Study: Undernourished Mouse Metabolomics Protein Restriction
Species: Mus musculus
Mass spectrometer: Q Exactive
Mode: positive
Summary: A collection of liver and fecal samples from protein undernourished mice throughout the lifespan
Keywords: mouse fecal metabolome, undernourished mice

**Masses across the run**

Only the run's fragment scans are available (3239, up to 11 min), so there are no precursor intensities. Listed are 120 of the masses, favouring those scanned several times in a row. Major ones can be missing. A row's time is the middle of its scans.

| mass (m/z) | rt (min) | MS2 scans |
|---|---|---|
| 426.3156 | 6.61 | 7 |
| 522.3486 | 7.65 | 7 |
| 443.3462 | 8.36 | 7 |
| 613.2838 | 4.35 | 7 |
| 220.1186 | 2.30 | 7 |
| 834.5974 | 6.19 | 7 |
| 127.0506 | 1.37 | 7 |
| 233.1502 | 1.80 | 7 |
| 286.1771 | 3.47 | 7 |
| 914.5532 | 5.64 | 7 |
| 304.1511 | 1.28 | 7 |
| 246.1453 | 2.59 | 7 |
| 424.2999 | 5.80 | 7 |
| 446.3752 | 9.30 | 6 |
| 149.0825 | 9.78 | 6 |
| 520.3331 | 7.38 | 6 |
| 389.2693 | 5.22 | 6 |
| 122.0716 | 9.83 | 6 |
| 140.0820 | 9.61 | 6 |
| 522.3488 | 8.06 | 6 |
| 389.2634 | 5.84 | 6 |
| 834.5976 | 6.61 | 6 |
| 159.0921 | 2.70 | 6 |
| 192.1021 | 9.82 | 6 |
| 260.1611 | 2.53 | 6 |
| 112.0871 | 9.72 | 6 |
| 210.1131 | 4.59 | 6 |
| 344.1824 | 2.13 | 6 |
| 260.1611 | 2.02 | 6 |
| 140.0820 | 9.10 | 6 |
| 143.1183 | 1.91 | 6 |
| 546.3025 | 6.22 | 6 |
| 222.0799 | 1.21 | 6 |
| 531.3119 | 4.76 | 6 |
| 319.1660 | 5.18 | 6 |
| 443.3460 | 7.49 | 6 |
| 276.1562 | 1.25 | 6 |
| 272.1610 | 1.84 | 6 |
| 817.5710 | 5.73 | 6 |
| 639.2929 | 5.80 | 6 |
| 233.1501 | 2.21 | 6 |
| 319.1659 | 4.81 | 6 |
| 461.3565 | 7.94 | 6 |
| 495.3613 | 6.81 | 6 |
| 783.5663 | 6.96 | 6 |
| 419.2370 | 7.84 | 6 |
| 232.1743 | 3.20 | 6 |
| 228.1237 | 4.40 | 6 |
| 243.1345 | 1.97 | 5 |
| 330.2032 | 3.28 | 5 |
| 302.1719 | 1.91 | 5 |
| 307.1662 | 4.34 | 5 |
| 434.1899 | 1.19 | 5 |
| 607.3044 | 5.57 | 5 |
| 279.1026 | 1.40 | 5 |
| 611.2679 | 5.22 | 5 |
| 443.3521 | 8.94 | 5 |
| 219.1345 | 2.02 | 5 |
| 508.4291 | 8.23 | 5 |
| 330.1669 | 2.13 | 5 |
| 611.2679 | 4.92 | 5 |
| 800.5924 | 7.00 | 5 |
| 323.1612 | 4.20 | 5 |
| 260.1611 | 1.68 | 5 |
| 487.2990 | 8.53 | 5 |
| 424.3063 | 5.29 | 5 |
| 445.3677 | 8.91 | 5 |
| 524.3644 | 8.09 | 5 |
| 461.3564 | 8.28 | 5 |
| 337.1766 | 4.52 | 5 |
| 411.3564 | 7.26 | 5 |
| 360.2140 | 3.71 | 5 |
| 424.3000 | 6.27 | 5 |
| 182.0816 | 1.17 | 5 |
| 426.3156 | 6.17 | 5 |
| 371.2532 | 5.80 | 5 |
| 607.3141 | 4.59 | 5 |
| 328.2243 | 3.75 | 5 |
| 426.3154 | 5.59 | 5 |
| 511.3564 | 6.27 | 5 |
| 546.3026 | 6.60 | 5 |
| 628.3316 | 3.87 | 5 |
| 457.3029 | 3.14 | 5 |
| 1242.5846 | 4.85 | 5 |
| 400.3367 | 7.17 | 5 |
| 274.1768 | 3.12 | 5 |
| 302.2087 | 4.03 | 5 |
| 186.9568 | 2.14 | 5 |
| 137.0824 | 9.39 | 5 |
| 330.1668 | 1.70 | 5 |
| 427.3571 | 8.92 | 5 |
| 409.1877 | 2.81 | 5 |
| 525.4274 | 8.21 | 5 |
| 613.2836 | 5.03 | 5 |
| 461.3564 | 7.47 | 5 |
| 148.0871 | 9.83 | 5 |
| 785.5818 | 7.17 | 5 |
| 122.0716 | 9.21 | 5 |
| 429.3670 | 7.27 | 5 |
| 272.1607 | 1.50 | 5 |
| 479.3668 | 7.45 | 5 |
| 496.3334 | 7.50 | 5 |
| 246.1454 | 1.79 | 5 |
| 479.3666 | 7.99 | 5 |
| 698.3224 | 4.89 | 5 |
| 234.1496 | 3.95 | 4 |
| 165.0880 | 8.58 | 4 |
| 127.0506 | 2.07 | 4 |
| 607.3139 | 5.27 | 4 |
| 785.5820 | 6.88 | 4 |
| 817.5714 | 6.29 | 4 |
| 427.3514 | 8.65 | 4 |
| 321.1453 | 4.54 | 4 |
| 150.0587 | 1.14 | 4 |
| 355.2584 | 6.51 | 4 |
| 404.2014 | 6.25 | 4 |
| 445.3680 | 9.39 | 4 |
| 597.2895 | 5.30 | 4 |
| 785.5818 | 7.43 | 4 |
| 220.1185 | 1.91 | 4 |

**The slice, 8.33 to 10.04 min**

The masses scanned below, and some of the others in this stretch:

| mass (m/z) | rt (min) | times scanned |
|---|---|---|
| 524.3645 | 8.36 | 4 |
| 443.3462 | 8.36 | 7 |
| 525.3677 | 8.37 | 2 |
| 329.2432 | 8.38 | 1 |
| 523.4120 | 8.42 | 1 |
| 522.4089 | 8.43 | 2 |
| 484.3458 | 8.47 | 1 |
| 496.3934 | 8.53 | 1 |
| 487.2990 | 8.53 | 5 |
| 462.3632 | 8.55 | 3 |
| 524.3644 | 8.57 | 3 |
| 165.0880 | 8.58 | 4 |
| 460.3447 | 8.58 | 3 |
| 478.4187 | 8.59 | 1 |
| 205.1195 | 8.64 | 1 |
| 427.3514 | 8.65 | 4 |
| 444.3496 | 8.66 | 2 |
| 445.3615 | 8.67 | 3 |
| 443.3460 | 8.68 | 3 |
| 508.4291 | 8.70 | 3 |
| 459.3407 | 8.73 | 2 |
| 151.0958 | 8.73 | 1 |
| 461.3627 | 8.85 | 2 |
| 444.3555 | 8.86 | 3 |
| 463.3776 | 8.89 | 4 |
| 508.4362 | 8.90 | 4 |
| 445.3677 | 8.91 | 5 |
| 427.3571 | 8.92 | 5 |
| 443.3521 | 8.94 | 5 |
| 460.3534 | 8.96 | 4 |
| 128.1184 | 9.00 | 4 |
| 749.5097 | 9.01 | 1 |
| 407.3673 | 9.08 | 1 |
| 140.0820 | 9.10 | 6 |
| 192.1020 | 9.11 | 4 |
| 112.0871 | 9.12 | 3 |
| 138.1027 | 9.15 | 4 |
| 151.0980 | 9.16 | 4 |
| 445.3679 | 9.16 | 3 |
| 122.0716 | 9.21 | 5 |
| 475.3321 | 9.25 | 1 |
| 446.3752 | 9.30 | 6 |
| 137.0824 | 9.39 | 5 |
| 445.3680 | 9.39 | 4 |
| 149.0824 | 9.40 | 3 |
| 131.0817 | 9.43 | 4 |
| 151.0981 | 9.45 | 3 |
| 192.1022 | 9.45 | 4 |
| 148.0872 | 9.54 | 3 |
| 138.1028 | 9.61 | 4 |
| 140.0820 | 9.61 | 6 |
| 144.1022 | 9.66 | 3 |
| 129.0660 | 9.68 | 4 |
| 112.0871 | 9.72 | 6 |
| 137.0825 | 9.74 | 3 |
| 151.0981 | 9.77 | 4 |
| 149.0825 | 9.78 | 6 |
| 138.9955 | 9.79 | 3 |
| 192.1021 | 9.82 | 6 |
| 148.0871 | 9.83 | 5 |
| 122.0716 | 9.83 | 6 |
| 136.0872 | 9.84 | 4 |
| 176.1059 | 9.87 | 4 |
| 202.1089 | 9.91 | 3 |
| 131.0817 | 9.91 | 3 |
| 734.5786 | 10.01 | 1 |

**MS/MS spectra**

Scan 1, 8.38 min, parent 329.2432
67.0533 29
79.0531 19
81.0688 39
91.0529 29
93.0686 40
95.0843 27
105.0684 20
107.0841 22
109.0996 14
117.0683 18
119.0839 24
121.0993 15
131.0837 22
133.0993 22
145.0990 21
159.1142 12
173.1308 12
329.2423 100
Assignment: No confident formula. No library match.

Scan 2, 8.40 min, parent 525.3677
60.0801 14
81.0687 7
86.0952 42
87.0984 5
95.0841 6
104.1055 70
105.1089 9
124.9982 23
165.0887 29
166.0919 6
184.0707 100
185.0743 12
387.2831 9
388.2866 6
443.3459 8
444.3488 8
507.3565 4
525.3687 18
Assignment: Tentative composition C25H54N2O7P+.

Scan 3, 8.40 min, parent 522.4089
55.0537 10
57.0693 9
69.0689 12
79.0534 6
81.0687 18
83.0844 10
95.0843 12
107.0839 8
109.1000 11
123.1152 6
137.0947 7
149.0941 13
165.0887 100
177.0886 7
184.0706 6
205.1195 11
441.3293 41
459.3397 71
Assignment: Small ions: 57.0693 C4H9+, 55.0537 C4H7+. No confident formula. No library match.

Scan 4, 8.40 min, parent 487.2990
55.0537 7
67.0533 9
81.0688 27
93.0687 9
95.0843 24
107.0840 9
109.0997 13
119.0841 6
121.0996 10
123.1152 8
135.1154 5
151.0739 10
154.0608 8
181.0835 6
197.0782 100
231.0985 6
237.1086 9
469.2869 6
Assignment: Small ions: 154.0608 C6H8N3O2+, 55.0537 C4H7+. No confident formula. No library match.

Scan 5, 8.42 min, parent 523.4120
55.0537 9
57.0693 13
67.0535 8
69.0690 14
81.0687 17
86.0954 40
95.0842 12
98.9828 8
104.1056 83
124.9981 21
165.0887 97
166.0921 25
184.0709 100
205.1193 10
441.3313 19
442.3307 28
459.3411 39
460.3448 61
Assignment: Small ions: 55.0537 C4H7+. No confident formula. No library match.

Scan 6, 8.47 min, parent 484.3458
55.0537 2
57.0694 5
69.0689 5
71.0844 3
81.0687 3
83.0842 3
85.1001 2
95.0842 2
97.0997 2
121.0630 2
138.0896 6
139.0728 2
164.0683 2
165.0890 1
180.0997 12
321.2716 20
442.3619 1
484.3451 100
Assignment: Tentative composition C27H50NO4S+.

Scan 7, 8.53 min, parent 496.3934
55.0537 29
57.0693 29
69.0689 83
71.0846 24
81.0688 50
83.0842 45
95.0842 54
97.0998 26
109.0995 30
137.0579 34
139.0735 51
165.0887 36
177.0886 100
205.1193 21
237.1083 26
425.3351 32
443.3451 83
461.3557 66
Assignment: Neutral losses: H2O + NH3 to 461.3557. Small ions: 55.0537 C4H7+. No confident formula. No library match.

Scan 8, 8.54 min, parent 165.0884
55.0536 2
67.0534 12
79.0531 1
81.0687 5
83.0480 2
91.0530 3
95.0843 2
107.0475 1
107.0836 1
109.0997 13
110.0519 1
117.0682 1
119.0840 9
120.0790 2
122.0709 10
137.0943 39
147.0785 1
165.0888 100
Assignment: Neutral losses: CO to 137.0943. Small ions: 122.0709 C6H8N3+. No confident formula. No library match.

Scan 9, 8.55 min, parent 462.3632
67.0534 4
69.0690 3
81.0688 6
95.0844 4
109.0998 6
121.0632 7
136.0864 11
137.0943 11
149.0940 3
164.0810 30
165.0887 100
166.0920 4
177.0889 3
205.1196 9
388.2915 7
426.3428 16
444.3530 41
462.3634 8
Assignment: Neutral losses: H2O to 444.3530, 2 H2O to 426.3428. No confident formula. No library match.

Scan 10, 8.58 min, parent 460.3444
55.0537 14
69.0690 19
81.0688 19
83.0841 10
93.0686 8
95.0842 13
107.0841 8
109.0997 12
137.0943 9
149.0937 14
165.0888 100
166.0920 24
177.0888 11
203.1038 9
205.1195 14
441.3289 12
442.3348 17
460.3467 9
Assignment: Neutral losses: H2O to 442.3348. Small ions: 55.0537 C4H7+. No confident formula. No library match.

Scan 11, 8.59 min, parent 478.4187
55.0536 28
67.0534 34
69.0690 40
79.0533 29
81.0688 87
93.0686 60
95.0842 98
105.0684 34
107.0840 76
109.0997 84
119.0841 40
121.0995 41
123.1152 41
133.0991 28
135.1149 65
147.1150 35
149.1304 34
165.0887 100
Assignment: Small ions: 55.0536 C4H7+. No confident formula. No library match.

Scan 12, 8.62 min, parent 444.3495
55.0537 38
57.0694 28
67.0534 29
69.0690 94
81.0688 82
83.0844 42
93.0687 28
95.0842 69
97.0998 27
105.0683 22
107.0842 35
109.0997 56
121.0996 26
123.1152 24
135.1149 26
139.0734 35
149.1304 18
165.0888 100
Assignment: Small ions: 57.0694 C4H9+, 55.0537 C4H7+. No confident formula. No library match.

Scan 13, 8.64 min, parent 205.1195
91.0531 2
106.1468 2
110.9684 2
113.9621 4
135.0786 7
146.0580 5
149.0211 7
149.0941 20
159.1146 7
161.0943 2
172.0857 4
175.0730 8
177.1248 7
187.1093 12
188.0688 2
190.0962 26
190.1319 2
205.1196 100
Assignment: Neutral losses: H2O to 187.1093, CO to 177.1248, CH2O2 to 159.1146. No confident formula. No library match.

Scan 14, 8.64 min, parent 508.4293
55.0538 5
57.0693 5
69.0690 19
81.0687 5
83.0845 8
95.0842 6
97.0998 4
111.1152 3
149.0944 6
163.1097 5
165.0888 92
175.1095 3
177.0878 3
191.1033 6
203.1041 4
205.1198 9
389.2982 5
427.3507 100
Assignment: Small ions: 57.0693 C4H9+, 55.0538 C4H7+. No confident formula. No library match.

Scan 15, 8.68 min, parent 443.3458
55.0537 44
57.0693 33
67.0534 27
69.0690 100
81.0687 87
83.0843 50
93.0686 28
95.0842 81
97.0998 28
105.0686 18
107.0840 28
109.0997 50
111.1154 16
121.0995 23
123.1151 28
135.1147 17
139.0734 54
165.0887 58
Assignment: Small ions: 57.0693 C4H9+, 55.0537 C4H7+. No confident formula. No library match.

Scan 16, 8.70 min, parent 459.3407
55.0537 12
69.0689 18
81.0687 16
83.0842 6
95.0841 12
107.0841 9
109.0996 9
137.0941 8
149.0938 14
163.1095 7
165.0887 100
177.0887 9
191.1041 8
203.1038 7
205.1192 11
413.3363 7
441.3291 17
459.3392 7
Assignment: Neutral losses: H2O to 441.3291. Small ions: 55.0537 C4H7+. No confident formula. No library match.

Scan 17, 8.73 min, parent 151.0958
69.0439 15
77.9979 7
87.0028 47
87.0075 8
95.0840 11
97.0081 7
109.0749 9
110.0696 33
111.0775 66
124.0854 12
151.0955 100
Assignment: Neutral losses: HCN to 124.0854. No confident formula. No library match.

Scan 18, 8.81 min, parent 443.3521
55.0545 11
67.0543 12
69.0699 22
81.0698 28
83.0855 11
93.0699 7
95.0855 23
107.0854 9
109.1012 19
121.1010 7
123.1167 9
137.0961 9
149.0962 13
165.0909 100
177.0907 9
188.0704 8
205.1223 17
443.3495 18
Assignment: The ion is C29H47O3+.
Fragment ions: 55.0545 C4H7+; 67.0543 C5H7+; 69.0699 C5H9+; 81.0698 C6H9+; 83.0855 C6H11+; 93.0699 C7H9+; 95.0855 C7H11+; 107.0854 C8H11+; 109.1012 C8H13+; 121.1010 C9H13+; 123.1167 C9H15+; 137.0961 C9H13O+; 149.0962 C10H13O+; 165.0909 C10H13O2+; 177.0907 C11H13O2+; 205.1223 C13H17O2+; 443.3495 precursor
Ranked candidates: 0.17 13'-carboxy-alpha-tocopherol, Cc1c(C)c2c(c(C)c1O)CCC(C)(CCCC(C)CCCC(C)CCCC(C)C(=O)O)O2 as [M+H-H2O]+; 0.06 CC(C)=CCCC(C)=CCCC(C)=CCCC(C)(O)CCc1c(C)c(O)c(C)c(C)c1O as [M+H]+; 0.04 CC(C=O)=CCCC(C)CCCC(C)CCCC1(C)CCc2c(C)c(O)c(C)c(C)c2O1 as [M+H]+ (in silico); 0.73 something else

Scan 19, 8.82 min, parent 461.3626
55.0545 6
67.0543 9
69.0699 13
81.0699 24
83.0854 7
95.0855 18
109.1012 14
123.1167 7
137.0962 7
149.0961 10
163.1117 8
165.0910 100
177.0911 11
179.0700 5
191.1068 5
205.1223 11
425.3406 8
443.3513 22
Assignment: The ion is C29H49O4+.
Fragment ions: 55.0545 C4H7+; 67.0543 C5H7+; 69.0699 C5H9+; 81.0699 C6H9+; 83.0854 C6H11+; 95.0855 C7H11+; 109.1012 C8H13+; 123.1167 C9H15+; 137.0962 C9H13O+; 149.0961 C10H13O+; 163.1117 C11H15O+; 165.0910 C10H13O2+; 177.0911 C11H13O2+; 179.0700 C10H11O3+; 191.1068 C12H15O2+; 205.1223 C13H17O2+; 425.3406 C29H45O2+ (2 H2O lost); 443.3513 C29H47O3+ (H2O lost)

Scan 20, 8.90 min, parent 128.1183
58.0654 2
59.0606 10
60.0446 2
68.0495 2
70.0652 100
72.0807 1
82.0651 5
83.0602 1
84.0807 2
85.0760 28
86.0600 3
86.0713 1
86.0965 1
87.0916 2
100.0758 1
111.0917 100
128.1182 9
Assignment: The ion is C6H14N3+.
Fragment ions: 59.0606 C2H7N2+ (C4H7N lost); 70.0652 C4H8N+ (C2H6N2 lost); 82.0651 C5H8N+ (CH6N2 lost); 85.0760 C4H9N2+ (C2H5N lost); 111.0917 C6H11N2+ (NH3 lost); 128.1182 precursor
Ranked candidates for C6H13N3 [M+H]+: 0.10 2-(2-methyl-4,5-dihydroimidazol-1-yl)ethanamine, CC1=NCCN1CCN; 0.90 something else

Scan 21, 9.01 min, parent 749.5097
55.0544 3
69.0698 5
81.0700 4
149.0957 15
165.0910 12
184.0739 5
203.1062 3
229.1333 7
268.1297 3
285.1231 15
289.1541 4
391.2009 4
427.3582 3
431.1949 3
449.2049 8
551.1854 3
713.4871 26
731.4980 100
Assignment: Neutral losses: H2O to 731.4980, 2 H2O to 713.4871. Ranked ion formulas (unconfirmed): C38H74N2O10P+, score 0.82. Top candidate: [M+H]+ of C38H73N2O10P. Assuming C38H74N2O10P+: peaks explained: 731.4980 C38H72N2O9P+, 713.4871 C38H70N2O8P+, 449.2049 C19H34N2O8P+, 285.1231 C16H17N2O3+, 229.1333 C14H17N2O+, 184.0739 C5H15NO4P+, 165.0910 C10H13O2+, 149.0957 C10H13O+, 69.0698 C5H9+. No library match.

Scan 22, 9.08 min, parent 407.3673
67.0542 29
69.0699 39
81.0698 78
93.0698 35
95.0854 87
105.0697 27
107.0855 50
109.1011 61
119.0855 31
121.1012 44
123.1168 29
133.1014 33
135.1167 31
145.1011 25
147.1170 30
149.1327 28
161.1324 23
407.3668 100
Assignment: The ion is C30H47+.
Fragment ions: 67.0542 C5H7+; 69.0699 C5H9+; 81.0698 C6H9+; 93.0698 C7H9+; 95.0854 C7H11+; 105.0697 C8H9+; 107.0855 C8H11+; 109.1011 C8H13+; 119.0855 C9H11+; 121.1012 C9H13+; 123.1168 C9H15+; 133.1014 C10H13+; 135.1167 C10H15+; 145.1011 C11H13+; 147.1170 C11H15+; 149.1327 C11H17+; 161.1324 C12H17+; 407.3668 precursor

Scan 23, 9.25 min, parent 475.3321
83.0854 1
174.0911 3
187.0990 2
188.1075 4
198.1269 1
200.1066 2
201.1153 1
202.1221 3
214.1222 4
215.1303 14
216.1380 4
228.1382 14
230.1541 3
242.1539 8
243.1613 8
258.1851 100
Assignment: Ranked ion formulas (unconfirmed): C31H43N2O2+, score 0.44. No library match.

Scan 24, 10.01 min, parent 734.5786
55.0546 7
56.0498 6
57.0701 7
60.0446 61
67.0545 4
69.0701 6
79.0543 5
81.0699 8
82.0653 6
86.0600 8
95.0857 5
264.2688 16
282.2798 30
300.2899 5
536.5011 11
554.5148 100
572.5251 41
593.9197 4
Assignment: Likely formula C40H79NO10 ([M+H]+, ion C40H80NO10+).
Fragment ions: 55.0546 C4H7+; 56.0498 C3H6N+; 57.0701 C4H9+; 60.0446 C2H6NO+; 67.0545 C5H7+; 69.0701 C5H9+; 79.0543 C6H7+; 81.0699 C6H9+; 82.0653 C5H8N+; 86.0600 C4H8NO+; 95.0857 C7H11+; 264.2688 C18H34N+; 282.2798 C18H36NO+; 300.2899 C18H38NO2+; 554.5148 C34H68NO4+ (C6H12O6 lost); 572.5251 C34H70NO5+ (C6H10O5 lost)

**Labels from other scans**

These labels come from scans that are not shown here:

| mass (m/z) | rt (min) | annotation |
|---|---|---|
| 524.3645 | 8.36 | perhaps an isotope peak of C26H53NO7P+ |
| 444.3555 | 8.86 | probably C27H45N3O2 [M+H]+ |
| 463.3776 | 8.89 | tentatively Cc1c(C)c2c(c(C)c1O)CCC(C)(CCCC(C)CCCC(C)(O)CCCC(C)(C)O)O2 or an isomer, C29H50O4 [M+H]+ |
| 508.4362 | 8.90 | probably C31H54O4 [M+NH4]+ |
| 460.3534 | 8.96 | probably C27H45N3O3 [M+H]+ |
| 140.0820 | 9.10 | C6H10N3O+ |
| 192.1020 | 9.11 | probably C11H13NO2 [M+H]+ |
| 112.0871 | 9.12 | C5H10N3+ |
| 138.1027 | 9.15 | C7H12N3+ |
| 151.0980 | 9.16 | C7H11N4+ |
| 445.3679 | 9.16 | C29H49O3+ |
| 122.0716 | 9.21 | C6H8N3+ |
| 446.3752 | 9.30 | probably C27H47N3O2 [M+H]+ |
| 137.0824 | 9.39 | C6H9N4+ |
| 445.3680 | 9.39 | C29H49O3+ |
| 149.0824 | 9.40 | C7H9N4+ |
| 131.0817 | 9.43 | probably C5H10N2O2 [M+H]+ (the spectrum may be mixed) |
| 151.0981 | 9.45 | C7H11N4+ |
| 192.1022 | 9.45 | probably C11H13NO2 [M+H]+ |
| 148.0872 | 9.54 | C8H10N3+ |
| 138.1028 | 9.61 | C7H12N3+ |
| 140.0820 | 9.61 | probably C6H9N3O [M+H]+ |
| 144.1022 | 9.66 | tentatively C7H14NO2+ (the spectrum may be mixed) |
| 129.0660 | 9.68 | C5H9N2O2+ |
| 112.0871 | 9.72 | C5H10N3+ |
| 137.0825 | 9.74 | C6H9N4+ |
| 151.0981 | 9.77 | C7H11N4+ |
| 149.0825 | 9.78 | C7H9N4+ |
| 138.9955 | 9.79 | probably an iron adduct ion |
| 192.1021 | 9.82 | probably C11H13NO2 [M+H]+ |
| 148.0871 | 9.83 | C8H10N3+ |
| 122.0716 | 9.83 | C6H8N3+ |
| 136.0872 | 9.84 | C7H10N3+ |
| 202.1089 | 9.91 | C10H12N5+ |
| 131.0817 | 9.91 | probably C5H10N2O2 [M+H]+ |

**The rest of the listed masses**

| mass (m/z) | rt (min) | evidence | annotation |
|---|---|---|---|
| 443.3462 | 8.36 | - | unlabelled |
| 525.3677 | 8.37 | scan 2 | tentatively C25H54N2O7P+ |
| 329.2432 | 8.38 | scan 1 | unlabelled |
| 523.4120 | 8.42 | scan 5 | unlabelled |
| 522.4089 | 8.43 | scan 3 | unlabelled |
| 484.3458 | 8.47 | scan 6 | tentatively C27H50NO4S+ |
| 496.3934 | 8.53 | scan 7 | unlabelled |
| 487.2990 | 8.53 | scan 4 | unlabelled |
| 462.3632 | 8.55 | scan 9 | unlabelled |
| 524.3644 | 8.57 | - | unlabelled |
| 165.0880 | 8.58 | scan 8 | unlabelled |
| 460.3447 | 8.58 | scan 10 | unlabelled |
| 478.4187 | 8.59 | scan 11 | unlabelled |
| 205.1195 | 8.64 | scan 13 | unlabelled |
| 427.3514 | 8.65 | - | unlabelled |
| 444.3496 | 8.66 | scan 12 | unlabelled |
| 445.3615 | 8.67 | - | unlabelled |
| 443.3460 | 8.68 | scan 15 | unlabelled |
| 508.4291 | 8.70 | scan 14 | unlabelled |
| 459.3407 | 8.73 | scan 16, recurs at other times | unlabelled (perhaps background, or a peak's tail) |
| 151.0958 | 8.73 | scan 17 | unlabelled |
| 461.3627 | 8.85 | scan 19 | C29H49O4+ |
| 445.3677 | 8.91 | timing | probably [M+H-H2O]+ of the molecule that gives 463.3776 (C29H50O4) |
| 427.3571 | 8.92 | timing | probably [M+H-2H2O]+ of the molecule that gives 463.3776 (C29H50O4) |
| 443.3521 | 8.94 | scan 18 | C29H47O3+ |
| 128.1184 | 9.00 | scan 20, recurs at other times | C6H14N3+ (perhaps background, or a peak's tail) |
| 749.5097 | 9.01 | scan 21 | unlabelled |
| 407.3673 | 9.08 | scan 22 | C30H47+ |
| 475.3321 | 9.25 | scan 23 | unlabelled |
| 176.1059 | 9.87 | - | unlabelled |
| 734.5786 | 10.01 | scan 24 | probably C40H79NO10 [M+H]+ |

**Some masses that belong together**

- At 8.89 min, 3 masses probably come from one molecule, tentatively Cc1c(C)c2c(c(C)c1O)CCC(C)(CCCC(C)CCCC(C)(O)CCCC(C)(C)O)O2 or an isomer (C29H50O4): 463.3776 [M+H]+, 445.3677 [M+H-H2O]+ and 427.3571 [M+H-2H2O]+.